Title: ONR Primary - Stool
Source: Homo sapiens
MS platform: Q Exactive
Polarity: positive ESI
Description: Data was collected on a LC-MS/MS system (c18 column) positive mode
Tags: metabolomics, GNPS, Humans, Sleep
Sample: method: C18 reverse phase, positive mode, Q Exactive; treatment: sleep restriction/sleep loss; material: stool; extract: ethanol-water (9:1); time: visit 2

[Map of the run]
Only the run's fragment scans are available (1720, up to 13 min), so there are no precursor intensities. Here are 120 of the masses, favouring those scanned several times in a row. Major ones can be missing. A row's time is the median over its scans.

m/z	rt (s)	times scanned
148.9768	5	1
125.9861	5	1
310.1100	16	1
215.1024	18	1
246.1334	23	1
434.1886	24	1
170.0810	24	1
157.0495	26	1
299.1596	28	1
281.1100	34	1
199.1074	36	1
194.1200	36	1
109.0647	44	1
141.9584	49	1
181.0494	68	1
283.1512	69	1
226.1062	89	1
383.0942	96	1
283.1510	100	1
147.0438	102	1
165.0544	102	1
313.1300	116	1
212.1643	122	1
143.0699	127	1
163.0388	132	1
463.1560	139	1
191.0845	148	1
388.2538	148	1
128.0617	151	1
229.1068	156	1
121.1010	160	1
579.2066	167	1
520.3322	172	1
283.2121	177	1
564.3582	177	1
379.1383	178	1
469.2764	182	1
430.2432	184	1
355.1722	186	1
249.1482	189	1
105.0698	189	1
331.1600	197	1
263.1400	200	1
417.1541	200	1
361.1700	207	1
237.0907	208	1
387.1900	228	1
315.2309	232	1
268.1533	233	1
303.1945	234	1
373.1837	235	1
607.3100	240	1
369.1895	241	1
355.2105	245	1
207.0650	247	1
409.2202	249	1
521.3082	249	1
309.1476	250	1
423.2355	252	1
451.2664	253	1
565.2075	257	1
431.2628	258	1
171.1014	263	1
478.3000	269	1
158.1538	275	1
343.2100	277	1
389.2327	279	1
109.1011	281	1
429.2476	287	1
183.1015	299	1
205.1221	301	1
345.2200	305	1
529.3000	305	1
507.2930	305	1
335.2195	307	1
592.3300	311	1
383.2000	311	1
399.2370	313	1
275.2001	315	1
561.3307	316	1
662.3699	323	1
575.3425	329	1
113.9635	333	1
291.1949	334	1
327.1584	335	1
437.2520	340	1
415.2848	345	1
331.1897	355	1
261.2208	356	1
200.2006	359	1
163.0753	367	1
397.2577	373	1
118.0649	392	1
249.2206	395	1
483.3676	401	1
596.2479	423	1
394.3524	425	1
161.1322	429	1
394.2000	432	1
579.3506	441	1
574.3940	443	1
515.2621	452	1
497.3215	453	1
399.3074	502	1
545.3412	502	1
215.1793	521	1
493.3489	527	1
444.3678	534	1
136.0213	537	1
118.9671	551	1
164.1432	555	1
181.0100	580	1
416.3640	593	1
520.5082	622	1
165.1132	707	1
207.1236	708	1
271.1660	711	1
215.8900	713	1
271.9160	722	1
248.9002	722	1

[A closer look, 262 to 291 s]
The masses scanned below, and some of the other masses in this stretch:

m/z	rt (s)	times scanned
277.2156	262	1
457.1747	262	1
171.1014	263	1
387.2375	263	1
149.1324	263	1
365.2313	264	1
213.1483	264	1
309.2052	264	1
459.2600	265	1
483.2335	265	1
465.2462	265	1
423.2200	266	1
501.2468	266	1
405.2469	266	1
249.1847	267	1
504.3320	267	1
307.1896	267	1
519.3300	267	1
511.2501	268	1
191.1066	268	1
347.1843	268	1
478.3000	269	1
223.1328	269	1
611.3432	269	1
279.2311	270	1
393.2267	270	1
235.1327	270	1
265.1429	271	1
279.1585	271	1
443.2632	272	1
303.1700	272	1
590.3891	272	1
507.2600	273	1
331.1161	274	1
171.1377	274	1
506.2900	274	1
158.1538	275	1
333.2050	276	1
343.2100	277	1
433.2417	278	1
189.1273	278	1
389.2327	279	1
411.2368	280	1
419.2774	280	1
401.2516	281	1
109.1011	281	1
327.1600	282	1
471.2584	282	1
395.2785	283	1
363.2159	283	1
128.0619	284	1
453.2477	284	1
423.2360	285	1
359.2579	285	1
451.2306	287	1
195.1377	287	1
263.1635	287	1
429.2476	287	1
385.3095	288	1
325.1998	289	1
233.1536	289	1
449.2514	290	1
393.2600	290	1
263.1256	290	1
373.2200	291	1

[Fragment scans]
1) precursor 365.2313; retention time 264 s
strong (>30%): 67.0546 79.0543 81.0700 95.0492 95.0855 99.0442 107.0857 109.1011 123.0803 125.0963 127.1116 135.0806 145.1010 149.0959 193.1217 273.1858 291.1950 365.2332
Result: Ion formula probably C21H33O5+. Estimated probability 0.70.
Peak assignments:
- 365.2332 = C21H33O5+ precursor
- 291.1950 = C18H27O3+ (C3H6O2 lost)
- 273.1858 = C18H25O2+ (C3H8O3 lost)
- 193.1217 = C12H17O2+
- 149.0959 = C10H13O+
- 145.1010 = C11H13+
- 135.0806 = C9H11O+
- 127.1116 = C8H15O+
- 125.0963 = C8H13O+
- 123.0803 = C8H11O+
- 109.1011 = C8H13+
- 107.0857 = C8H11+
- 99.0442 = C5H7O2+
- 95.0855 = C7H11+
- 95.0492 = C6H7O+
- 81.0700 = C6H9+
- 79.0543 = C6H7+
- 67.0546 = C5H7+

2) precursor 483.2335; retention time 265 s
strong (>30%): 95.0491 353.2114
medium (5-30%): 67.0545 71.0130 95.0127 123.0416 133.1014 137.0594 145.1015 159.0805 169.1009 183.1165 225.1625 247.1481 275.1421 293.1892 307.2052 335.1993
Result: Tentative formulas, best first: C26H36NaO7+ 0.10. By mass alone: 169.1009 C13H13+, 145.1015 C11H13+, 133.1014 C10H13+, 95.0491 C6H7O+, 95.0127 C5H3O2+, 71.0130 C3H3O2+, 67.0545 C5H7+.

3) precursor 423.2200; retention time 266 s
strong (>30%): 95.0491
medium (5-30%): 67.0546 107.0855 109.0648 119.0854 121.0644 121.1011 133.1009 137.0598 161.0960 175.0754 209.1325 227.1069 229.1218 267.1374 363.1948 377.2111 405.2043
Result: By mass alone: 137.0598 C8H9O2+, 133.1009 C10H13+, 121.1011 C9H13+, 121.0644 C8H9O+, 119.0854 C9H11+, 109.0648 C7H9O+, 107.0855 C8H11+, 95.0491 C6H7O+, 67.0546 C5H7+.

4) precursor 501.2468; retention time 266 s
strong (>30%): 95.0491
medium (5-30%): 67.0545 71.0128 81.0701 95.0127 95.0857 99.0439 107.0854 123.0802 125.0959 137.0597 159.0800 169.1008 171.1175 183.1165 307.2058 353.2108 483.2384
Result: Ion formula probably C28H37O8+. Estimated probability 0.82.
Peak assignments:
- 483.2384 = C28H35O7+ (H2O lost)
- 353.2108 = C23H29O3+
- 307.2058 = C22H27O+
- 183.1165 = C14H15+
- 171.1175 = C13H15+
- 169.1008 = C13H13+
- 159.0800 = C11H11O+
- 137.0597 = C8H9O2+
- 125.0959 = C8H13O+
- 123.0802 = C8H11O+
- 107.0854 = C8H11+
- 99.0439 = C5H7O2+
- 95.0857 = C7H11+
- 95.0491 = C6H7O+
- 95.0127 = C5H3O2+
- 81.0701 = C6H9+
- 71.0128 = C3H3O2+
- 67.0545 = C5H7+

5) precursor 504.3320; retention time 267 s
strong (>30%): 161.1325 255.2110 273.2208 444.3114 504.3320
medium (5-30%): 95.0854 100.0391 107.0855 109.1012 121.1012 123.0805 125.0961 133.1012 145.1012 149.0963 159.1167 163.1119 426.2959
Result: C29H46NO6+; most likely C29H45NO6 as [M+H]+. No structure assigned. Estimated probability 0.94.
Peak assignments:
- 504.3320 = C29H46NO6+ precursor
- 444.3114 = C27H42NO4+ (C2H4O2 lost)
- 273.2208 = C19H29O+
- 255.2110 = C19H27+
- 163.1119 = C11H15O+
- 161.1325 = C12H17+
- 159.1167 = C12H15+
- 149.0963 = C10H13O+
- 145.1012 = C11H13+
- 133.1012 = C10H13+
- 125.0961 = C8H13O+
- 123.0805 = C8H11O+
- 121.1012 = C9H13+
- 109.1012 = C8H13+
- 107.0855 = C8H11+
- 100.0391 = C4H6NO2+
- 95.0854 = C7H11+

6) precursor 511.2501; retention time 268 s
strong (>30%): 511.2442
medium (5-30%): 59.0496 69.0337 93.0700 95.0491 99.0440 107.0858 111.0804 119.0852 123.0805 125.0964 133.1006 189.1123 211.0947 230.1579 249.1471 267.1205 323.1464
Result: By mass alone: 133.1006 C10H13+, 125.0964 C8H13O+, 123.0805 C8H11O+, 119.0852 C9H11+, 111.0804 C7H11O+, 107.0858 C8H11+, 99.0440 C5H7O2+, 95.0491 C6H7O+, 93.0700 C7H9+, 69.0337 C4H5O+, 59.0496 C3H7O+.

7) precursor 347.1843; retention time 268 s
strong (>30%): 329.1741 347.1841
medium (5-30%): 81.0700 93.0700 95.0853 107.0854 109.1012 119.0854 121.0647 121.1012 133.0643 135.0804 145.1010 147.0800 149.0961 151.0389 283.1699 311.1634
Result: The ion is C20H27O5+. Estimated probability 0.99.
Peak assignments:
- 347.1841 = C20H27O5+ precursor
- 329.1741 = C20H25O4+ (H2O lost)
- 311.1634 = C20H23O3+ (2 H2O lost)
- 283.1699 = C19H23O2+ (CH2O2 + H2O lost)
- 151.0389 = C8H7O3+
- 149.0961 = C10H13O+
- 147.0800 = C10H11O+
- 145.1010 = C11H13+
- 135.0804 = C9H11O+
- 133.0643 = C9H9O+
- 121.1012 = C9H13+
- 121.0647 = C8H9O+
- 119.0854 = C9H11+
- 109.1012 = C8H13+
- 107.0854 = C8H11+
- 95.0853 = C7H11+
- 93.0700 = C7H9+
- 81.0700 = C6H9+

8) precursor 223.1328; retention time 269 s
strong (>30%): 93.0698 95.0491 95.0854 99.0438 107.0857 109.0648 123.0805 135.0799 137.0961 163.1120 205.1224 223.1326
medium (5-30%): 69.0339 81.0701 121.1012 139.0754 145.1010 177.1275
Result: The ion is C13H19O3+. Estimated probability 1.00.
Peak assignments:
- 223.1326 = C13H19O3+ precursor
- 205.1224 = C13H17O2+ (H2O lost)
- 177.1275 = C12H17O+ (CH2O2 lost)
- 163.1120 = C11H15O+ (C2H4O2 lost)
- 145.1010 = C11H13+ (C2H6O3 lost)
- 139.0754 = C8H11O2+ (C5H8O lost)
- 137.0961 = C9H13O+ (C4H6O2 lost)
- 135.0799 = C9H11O+ (C4H8O2 lost)
- 123.0805 = C8H11O+
- 121.1012 = C9H13+
- 109.0648 = C7H9O+
- 107.0857 = C8H11+
- 99.0438 = C5H7O2+
- 95.0854 = C7H11+
- 95.0491 = C6H7O+
- 93.0698 = C7H9+
- 81.0701 = C6H9+
- 69.0339 = C4H5O+

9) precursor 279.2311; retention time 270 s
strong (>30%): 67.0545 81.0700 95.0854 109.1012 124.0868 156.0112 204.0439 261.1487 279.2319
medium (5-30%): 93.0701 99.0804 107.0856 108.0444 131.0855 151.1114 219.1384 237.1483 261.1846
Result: The ion is C18H31O2+. Estimated probability 0.99.
Peak assignments:
- 279.2319 = C18H31O2+ precursor
- 151.1114 = C10H15O+
- 131.0855 = C10H11+
- 109.1012 = C8H13+
- 107.0856 = C8H11+
- 99.0804 = C6H11O+
- 95.0854 = C7H11+
- 93.0701 = C7H9+
- 81.0700 = C6H9+
- 67.0545 = C5H7+

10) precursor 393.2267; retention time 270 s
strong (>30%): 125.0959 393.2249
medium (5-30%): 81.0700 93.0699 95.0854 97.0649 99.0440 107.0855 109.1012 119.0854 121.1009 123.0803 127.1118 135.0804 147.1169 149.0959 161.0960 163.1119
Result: The ion is C22H33O6+. Estimated probability 0.96.
Peak assignments:
- 393.2249 = C22H33O6+ precursor
- 163.1119 = C11H15O+
- 161.0960 = C11H13O+
- 149.0959 = C10H13O+
- 147.1169 = C11H15+
- 135.0804 = C9H11O+
- 127.1118 = C8H15O+
- 125.0959 = C8H13O+
- 123.0803 = C8H11O+
- 121.1009 = C9H13+
- 119.0854 = C9H11+
- 109.1012 = C8H13+
- 107.0855 = C8H11+
- 99.0440 = C5H7O2+
- 97.0649 = C6H9O+
- 95.0854 = C7H11+
- 93.0699 = C7H9+
- 81.0700 = C6H9+

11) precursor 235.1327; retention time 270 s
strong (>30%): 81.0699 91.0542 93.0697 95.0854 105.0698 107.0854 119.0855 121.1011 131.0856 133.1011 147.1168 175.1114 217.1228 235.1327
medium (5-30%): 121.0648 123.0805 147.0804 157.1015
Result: The ion is C14H19O3+. Estimated probability 1.00.
Peak assignments:
- 235.1327 = C14H19O3+ precursor
- 217.1228 = C14H17O2+ (H2O lost)
- 175.1114 = C12H15O+ (C2H4O2 lost)
- 157.1015 = C12H13+ (C2H6O3 lost)
- 147.1168 = C11H15+ (C3H4O3 lost)
- 147.0804 = C10H11O+ (C4H8O2 lost)
- 133.1011 = C10H13+
- 131.0856 = C10H11+
- 123.0805 = C8H11O+
- 121.1011 = C9H13+
- 121.0648 = C8H9O+
- 119.0855 = C9H11+
- 107.0854 = C8H11+
- 105.0698 = C8H9+
- 95.0854 = C7H11+
- 93.0697 = C7H9+
- 91.0542 = C7H7+
- 81.0699 = C6H9+

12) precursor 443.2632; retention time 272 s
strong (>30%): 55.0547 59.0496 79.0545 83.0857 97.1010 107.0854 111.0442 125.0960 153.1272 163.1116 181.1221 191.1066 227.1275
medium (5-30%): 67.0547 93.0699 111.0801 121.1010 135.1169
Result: Ion formula probably C23H39O8+. This spectrum alone may not be enough to confirm it. Estimated probability 0.51.
Peak assignments:
- 227.1275 = C12H19O4+
- 191.1066 = C12H15O2+
- 181.1221 = C11H17O2+
- 163.1116 = C11H15O+
- 153.1272 = C10H17O+
- 135.1169 = C10H15+
- 125.0960 = C8H13O+
- 121.1010 = C9H13+
- 111.0801 = C7H11O+
- 111.0442 = C6H7O2+
- 107.0854 = C8H11+
- 97.1010 = C7H13+
- 93.0699 = C7H9+
- 83.0857 = C6H11+
- 79.0545 = C6H7+
- 67.0547 = C5H7+
- 59.0496 = C3H7O+
- 55.0547 = C4H7+

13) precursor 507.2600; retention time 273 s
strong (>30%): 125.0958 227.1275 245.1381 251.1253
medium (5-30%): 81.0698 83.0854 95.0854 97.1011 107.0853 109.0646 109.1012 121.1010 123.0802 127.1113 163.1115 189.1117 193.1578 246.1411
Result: By mass alone: 163.1115 C11H15O+, 127.1113 C8H15O+, 125.0958 C8H13O+, 123.0802 C8H11O+, 121.1010 C9H13+, 109.1012 C8H13+, 109.0646 C7H9O+, 107.0853 C8H11+, 97.1011 C7H13+, 95.0854 C7H11+, 83.0854 C6H11+, 81.0698 C6H9+.

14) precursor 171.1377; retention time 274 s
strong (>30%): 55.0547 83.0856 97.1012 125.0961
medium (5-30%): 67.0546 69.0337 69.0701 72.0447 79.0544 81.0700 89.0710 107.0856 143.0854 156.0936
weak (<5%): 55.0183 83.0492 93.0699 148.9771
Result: The ion is C10H19O2+. Estimated probability 1.00.
Peak assignments:
- 125.0961 = C8H13O+ (C2H6O lost)
- 107.0856 = C8H11+
- 97.1012 = C7H13+ (C3H6O2 lost)
- 93.0699 = C7H9+
- 83.0856 = C6H11+ (C4H8O2 lost)
- 83.0492 = C5H7O+ (C5H12O lost)
- 81.0700 = C6H9+ (C4H10O2 lost)
- 79.0544 = C6H7+
- 69.0701 = C5H9+
- 69.0337 = C4H5O+
- 67.0546 = C5H7+
- 55.0547 = C4H7+
- 55.0183 = C3H3O+

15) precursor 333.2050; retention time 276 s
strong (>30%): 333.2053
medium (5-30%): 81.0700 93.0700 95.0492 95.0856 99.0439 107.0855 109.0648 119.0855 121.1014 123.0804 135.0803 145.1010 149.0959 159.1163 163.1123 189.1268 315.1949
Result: The ion is C20H29O4+. Estimated probability 1.00.
Peak assignments:
- 333.2053 = C20H29O4+ precursor
- 315.1949 = C20H27O3+ (H2O lost)
- 189.1268 = C13H17O+
- 163.1123 = C11H15O+
- 159.1163 = C12H15+
- 149.0959 = C10H13O+
- 145.1010 = C11H13+
- 135.0803 = C9H11O+
- 123.0804 = C8H11O+
- 121.1014 = C9H13+
- 119.0855 = C9H11+
- 109.0648 = C7H9O+
- 107.0855 = C8H11+
- 99.0439 = C5H7O2+
- 95.0856 = C7H11+
- 95.0492 = C6H7O+
- 93.0700 = C7H9+
- 81.0700 = C6H9+

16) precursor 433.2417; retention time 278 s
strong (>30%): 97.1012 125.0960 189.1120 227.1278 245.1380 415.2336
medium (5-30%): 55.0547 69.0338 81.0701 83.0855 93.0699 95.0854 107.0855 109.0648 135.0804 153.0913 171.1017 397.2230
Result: Ion formula probably C21H37O9+.
Peak assignments:
- 415.2336 = C21H35O8+ (H2O lost)
- 397.2230 = C21H33O7+ (2 H2O lost)
- 245.1380 = C12H21O5+
- 227.1278 = C12H19O4+
- 189.1120 = C9H17O4+
- 171.1017 = C9H15O3+
- 153.0913 = C9H13O2+
- 135.0804 = C9H11O+
- 125.0960 = C8H13O+
- 109.0648 = C7H9O+
- 107.0855 = C8H11+
- 97.1012 = C7H13+
- 95.0854 = C7H11+
- 93.0699 = C7H9+
- 83.0855 = C6H11+
- 81.0701 = C6H9+
- 69.0338 = C4H5O+
- 55.0547 = C4H7+

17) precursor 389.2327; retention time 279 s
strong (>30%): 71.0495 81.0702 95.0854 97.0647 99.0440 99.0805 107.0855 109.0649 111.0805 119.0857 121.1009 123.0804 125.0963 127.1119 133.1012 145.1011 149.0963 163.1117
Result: Ion formula probably C23H33O5+. Estimated probability 0.70.
Peak assignments:
- 163.1117 = C11H15O+
- 149.0963 = C10H13O+
- 145.1011 = C11H13+
- 133.1012 = C10H13+
- 127.1119 = C8H15O+
- 125.0963 = C8H13O+
- 123.0804 = C8H11O+
- 121.1009 = C9H13+
- 119.0857 = C9H11+
- 111.0805 = C7H11O+
- 109.0649 = C7H9O+
- 107.0855 = C8H11+
- 99.0805 = C6H11O+
- 99.0440 = C5H7O2+
- 97.0647 = C6H9O+
- 95.0854 = C7H11+
- 81.0702 = C6H9+
- 71.0495 = C4H7O+

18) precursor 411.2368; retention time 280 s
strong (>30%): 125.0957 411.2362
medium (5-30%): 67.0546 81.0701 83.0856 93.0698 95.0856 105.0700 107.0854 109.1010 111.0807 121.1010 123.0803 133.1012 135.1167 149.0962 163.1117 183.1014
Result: Ion formula probably C22H35O7+. Another ion of the same compound would help confirm this. Estimated probability 0.66.
Peak assignments:
- 411.2362 = C22H35O7+ precursor
- 183.1014 = C10H15O3+
- 163.1117 = C11H15O+
- 149.0962 = C10H13O+
- 135.1167 = C10H15+
- 133.1012 = C10H13+
- 125.0957 = C8H13O+
- 123.0803 = C8H11O+
- 121.1010 = C9H13+
- 111.0807 = C7H11O+
- 109.1010 = C8H13+
- 107.0854 = C8H11+
- 105.0700 = C8H9+
- 95.0856 = C7H11+
- 93.0698 = C7H9+
- 83.0856 = C6H11+
- 81.0701 = C6H9+
- 67.0546 = C5H7+

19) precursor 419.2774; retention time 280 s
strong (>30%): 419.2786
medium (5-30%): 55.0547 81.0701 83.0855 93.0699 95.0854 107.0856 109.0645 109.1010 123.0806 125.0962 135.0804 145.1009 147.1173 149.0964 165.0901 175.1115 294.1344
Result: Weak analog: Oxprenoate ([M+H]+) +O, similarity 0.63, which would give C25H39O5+. Tentative formulas, best first: C25H39O5+ 0.83. Under C25H39O5+: peaks explained: 175.1115 C12H15O+, 165.0901 C10H13O2+, 149.0964 C10H13O+, 147.1173 C11H15+, 145.1009 C11H13+, 135.0804 C9H11O+, 125.0962 C8H13O+, 123.0806 C8H11O+, 109.1010 C8H13+, 109.0645 C7H9O+, 107.0856 C8H11+, 95.0854 C7H11+, 93.0699 C7H9+, 83.0855 C6H11+, 81.0701 C6H9+, 55.0547 C4H7+.

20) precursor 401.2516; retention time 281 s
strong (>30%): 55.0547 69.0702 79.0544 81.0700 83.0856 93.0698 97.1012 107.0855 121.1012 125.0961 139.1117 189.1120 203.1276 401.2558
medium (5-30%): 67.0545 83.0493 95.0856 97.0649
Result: C21H37O7+; most likely C21H36O7 as [M+H]+. No structure assigned. Estimated probability 0.78.
Peak assignments:
- 401.2558 = C21H37O7+ precursor
- 203.1276 = C10H19O4+
- 189.1120 = C9H17O4+
- 139.1117 = C9H15O+
- 125.0961 = C8H13O+
- 121.1012 = C9H13+
- 107.0855 = C8H11+
- 97.1012 = C7H13+
- 97.0649 = C6H9O+
- 95.0856 = C7H11+
- 93.0698 = C7H9+
- 83.0856 = C6H11+
- 83.0493 = C5H7O+
- 81.0700 = C6H9+
- 79.0544 = C6H7+
- 69.0702 = C5H9+
- 67.0545 = C5H7+
- 55.0547 = C4H7+
Ranked candidates for C21H36O7 [M+H]+:
- Bonactin, CCC(O)CC1CCC(C(C)C(=O)OC(C)CC2CCC(C(C)C(=O)O)O2)O1, p=0.10
- not listed, p=0.90

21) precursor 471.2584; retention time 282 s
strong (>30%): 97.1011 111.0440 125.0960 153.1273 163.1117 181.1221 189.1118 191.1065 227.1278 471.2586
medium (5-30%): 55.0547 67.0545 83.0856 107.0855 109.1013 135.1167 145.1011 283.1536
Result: Ion formula probably C24H39O9+. Estimated probability 0.88.
Peak assignments:
- 471.2586 = C24H39O9+ precursor
- 283.1536 = C15H23O5+
- 227.1278 = C12H19O4+
- 191.1065 = C12H15O2+
- 189.1118 = C9H17O4+
- 181.1221 = C11H17O2+
- 163.1117 = C11H15O+
- 153.1273 = C10H17O+
- 145.1011 = C11H13+
- 135.1167 = C10H15+
- 125.0960 = C8H13O+
- 111.0440 = C6H7O2+
- 109.1013 = C8H13+
- 107.0855 = C8H11+
- 97.1011 = C7H13+
- 83.0856 = C6H11+
- 67.0545 = C5H7+
- 55.0547 = C4H7+

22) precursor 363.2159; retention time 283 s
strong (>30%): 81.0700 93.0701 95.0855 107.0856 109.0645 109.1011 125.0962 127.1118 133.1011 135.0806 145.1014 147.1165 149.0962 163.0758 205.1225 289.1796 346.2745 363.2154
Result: The ion is C21H31O5+. Estimated probability 0.99.
Peak assignments:
- 363.2154 = C21H31O5+ precursor
- 289.1796 = C18H25O3+ (C3H6O2 lost)
- 205.1225 = C13H17O2+
- 163.0758 = C10H11O2+
- 149.0962 = C10H13O+
- 147.1165 = C11H15+
- 145.1014 = C11H13+
- 135.0806 = C9H11O+
- 133.1011 = C10H13+
- 127.1118 = C8H15O+
- 125.0962 = C8H13O+
- 109.1011 = C8H13+
- 109.0645 = C7H9O+
- 107.0856 = C8H11+
- 95.0855 = C7H11+
- 93.0701 = C7H9+
- 81.0700 = C6H9+

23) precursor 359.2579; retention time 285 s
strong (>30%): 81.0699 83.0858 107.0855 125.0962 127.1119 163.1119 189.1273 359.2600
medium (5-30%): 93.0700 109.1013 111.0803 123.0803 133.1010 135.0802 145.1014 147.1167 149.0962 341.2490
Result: Ion formula probably C23H35O3+. Estimated probability 0.78.
Peak assignments:
- 359.2600 = C23H35O3+ precursor
- 189.1273 = C13H17O+
- 163.1119 = C11H15O+
- 149.0962 = C10H13O+
- 147.1167 = C11H15+
- 145.1014 = C11H13+
- 135.0802 = C9H11O+
- 133.1010 = C10H13+
- 127.1119 = C8H15O+
- 125.0962 = C8H13O+
- 123.0803 = C8H11O+
- 111.0803 = C7H11O+
- 109.1013 = C8H13+
- 107.0855 = C8H11+
- 93.0700 = C7H9+
- 83.0858 = C6H11+
- 81.0699 = C6H9+

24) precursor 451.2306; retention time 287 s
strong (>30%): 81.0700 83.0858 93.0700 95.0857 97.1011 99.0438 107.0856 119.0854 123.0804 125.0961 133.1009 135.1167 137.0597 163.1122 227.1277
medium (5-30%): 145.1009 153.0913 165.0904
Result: The ion is C22H36NaO8+. Another ion of the same compound would help confirm this. Estimated probability 0.96.
Peak assignments:
- 227.1277 = C12H19O4+
- 165.0904 = C10H13O2+
- 163.1122 = C11H15O+
- 153.0913 = C9H13O2+
- 145.1009 = C11H13+
- 137.0597 = C8H9O2+
- 135.1167 = C10H15+
- 133.1009 = C10H13+
- 125.0961 = C8H13O+
- 123.0804 = C8H11O+
- 119.0854 = C9H11+
- 107.0856 = C8H11+
- 99.0438 = C5H7O2+
- 97.1011 = C7H13+
- 95.0857 = C7H11+
- 93.0700 = C7H9+
- 83.0858 = C6H11+
- 81.0700 = C6H9+

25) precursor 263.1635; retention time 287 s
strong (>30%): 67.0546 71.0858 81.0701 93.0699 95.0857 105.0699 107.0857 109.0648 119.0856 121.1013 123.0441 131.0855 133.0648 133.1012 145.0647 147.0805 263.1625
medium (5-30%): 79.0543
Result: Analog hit: FA 18:3;O2 | [M+H-H2O]+ | delta -30.0470 | -C2H6. Ion formula C16H23O3+. The formula is firmer than the structure.
Peak assignments:
- 263.1625 = C16H23O3+ precursor
- 147.0805 = C10H11O+
- 133.1012 = C10H13+
- 133.0648 = C9H9O+
- 131.0855 = C10H11+
- 123.0441 = C7H7O2+
- 121.1013 = C9H13+
- 119.0856 = C9H11+
- 109.0648 = C7H9O+
- 107.0857 = C8H11+
- 105.0699 = C8H9+
- 95.0857 = C7H11+
- 93.0699 = C7H9+
- 81.0701 = C6H9+
- 79.0543 = C6H7+
- 71.0858 = C5H11+
- 67.0546 = C5H7+

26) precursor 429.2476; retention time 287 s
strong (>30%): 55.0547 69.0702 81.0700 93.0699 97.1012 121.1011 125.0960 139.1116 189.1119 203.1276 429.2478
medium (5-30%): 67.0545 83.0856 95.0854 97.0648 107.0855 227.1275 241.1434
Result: The ion is C22H37O8+. Estimated probability 0.98.
Peak assignments:
- 429.2478 = C22H37O8+ precursor
- 241.1434 = C13H21O4+
- 227.1275 = C12H19O4+
- 203.1276 = C10H19O4+
- 189.1119 = C9H17O4+
- 139.1116 = C9H15O+
- 125.0960 = C8H13O+
- 121.1011 = C9H13+
- 107.0855 = C8H11+
- 97.1012 = C7H13+
- 97.0648 = C6H9O+
- 95.0854 = C7H11+
- 93.0699 = C7H9+
- 83.0856 = C6H11+
- 81.0700 = C6H9+
- 69.0702 = C5H9+
- 67.0545 = C5H7+
- 55.0547 = C4H7+

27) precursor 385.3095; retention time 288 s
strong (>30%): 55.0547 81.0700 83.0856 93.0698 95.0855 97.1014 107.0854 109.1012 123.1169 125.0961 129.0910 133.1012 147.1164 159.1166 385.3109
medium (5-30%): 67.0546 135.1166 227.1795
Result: The ion is C26H41O2+. Estimated probability 1.00. Class: Steroids and steroid derivatives.
Peak assignments:
- 385.3109 = C26H41O2+ precursor
- 227.1795 = C17H23+
- 159.1166 = C12H15+
- 147.1164 = C11H15+
- 135.1166 = C10H15+
- 133.1012 = C10H13+
- 129.0910 = C7H13O2+
- 125.0961 = C8H13O+
- 123.1169 = C9H15+
- 109.1012 = C8H13+
- 107.0854 = C8H11+
- 97.1014 = C7H13+
- 95.0855 = C7H11+
- 93.0698 = C7H9+
- 83.0856 = C6H11+
- 81.0700 = C6H9+
- 67.0546 = C5H7+
- 55.0547 = C4H7+

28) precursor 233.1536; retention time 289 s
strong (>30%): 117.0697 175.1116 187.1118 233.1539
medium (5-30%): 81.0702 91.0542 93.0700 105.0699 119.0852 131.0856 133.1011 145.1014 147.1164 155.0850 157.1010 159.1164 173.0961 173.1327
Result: The ion is C15H21O2+. Estimated probability 1.00.
Peak assignments:
- 233.1539 = C15H21O2+ precursor
- 187.1118 = C13H15O+ (C2H6O lost)
- 175.1116 = C12H15O+ (C3H6O lost)
- 173.1327 = C13H17+ (C2H4O2 lost)
- 173.0961 = C12H13O+ (C3H8O lost)
- 159.1164 = C12H15+ (C3H6O2 lost)
- 157.1010 = C12H13+ (C3H8O2 lost)
- 155.0850 = C12H11+
- 147.1164 = C11H15+ (C4H6O2 lost)
- 145.1014 = C11H13+ (C4H8O2 lost)
- 133.1011 = C10H13+
- 131.0856 = C10H11+
- 119.0852 = C9H11+
- 117.0697 = C9H9+
- 105.0699 = C8H9+
- 93.0700 = C7H9+
- 91.0542 = C7H7+
- 81.0702 = C6H9+

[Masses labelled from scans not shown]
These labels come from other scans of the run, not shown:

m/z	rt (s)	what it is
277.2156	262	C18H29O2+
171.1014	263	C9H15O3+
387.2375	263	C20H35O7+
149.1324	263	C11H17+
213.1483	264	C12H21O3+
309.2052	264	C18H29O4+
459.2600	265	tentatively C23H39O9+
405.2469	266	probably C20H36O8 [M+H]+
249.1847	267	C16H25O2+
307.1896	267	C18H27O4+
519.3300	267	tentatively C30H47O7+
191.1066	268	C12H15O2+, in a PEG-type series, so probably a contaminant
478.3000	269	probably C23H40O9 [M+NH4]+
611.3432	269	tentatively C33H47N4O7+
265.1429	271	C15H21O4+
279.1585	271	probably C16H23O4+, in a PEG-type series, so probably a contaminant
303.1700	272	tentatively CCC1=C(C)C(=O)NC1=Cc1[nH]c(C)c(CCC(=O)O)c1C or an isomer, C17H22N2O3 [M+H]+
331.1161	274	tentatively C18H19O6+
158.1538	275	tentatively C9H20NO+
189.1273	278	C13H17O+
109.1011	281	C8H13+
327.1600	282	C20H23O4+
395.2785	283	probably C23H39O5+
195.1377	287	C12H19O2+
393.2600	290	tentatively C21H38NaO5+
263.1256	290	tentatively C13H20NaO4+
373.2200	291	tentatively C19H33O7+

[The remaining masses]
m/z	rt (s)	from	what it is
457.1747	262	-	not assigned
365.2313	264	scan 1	tentatively C21H33O5+
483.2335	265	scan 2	not assigned
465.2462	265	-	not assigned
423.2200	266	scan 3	not assigned
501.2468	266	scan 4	tentatively C28H37O8+
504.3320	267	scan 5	probably C29H45NO6 [M+H]+
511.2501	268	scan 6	not assigned
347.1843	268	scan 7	C20H27O5+
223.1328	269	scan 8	C13H19O3+
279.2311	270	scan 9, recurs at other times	C18H31O2+ (perhaps background, or a peak's tail)
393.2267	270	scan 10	C22H33O6+
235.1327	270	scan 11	C14H19O3+, in a PEG-type series, so probably a contaminant
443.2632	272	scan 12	tentatively C23H39O8+
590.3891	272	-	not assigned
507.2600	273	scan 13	not assigned
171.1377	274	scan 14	C10H19O2+
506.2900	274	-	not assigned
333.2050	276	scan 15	C20H29O4+
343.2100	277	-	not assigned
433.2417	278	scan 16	tentatively C21H37O9+
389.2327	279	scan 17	tentatively C23H33O5+
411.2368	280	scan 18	tentatively C22H35O7+, in a PEG-type series, so probably a contaminant
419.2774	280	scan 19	not assigned
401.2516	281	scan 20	probably C21H36O7 [M+H]+
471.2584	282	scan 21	tentatively C24H39O9+
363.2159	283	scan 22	C21H31O5+
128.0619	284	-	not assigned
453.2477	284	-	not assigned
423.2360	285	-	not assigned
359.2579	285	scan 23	tentatively C23H35O3+
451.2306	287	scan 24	probably C22H36NaO8+
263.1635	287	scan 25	C16H23O3+
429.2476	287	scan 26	C22H37O8+
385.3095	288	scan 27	C26H41O2+
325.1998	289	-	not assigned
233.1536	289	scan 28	C15H21O2+
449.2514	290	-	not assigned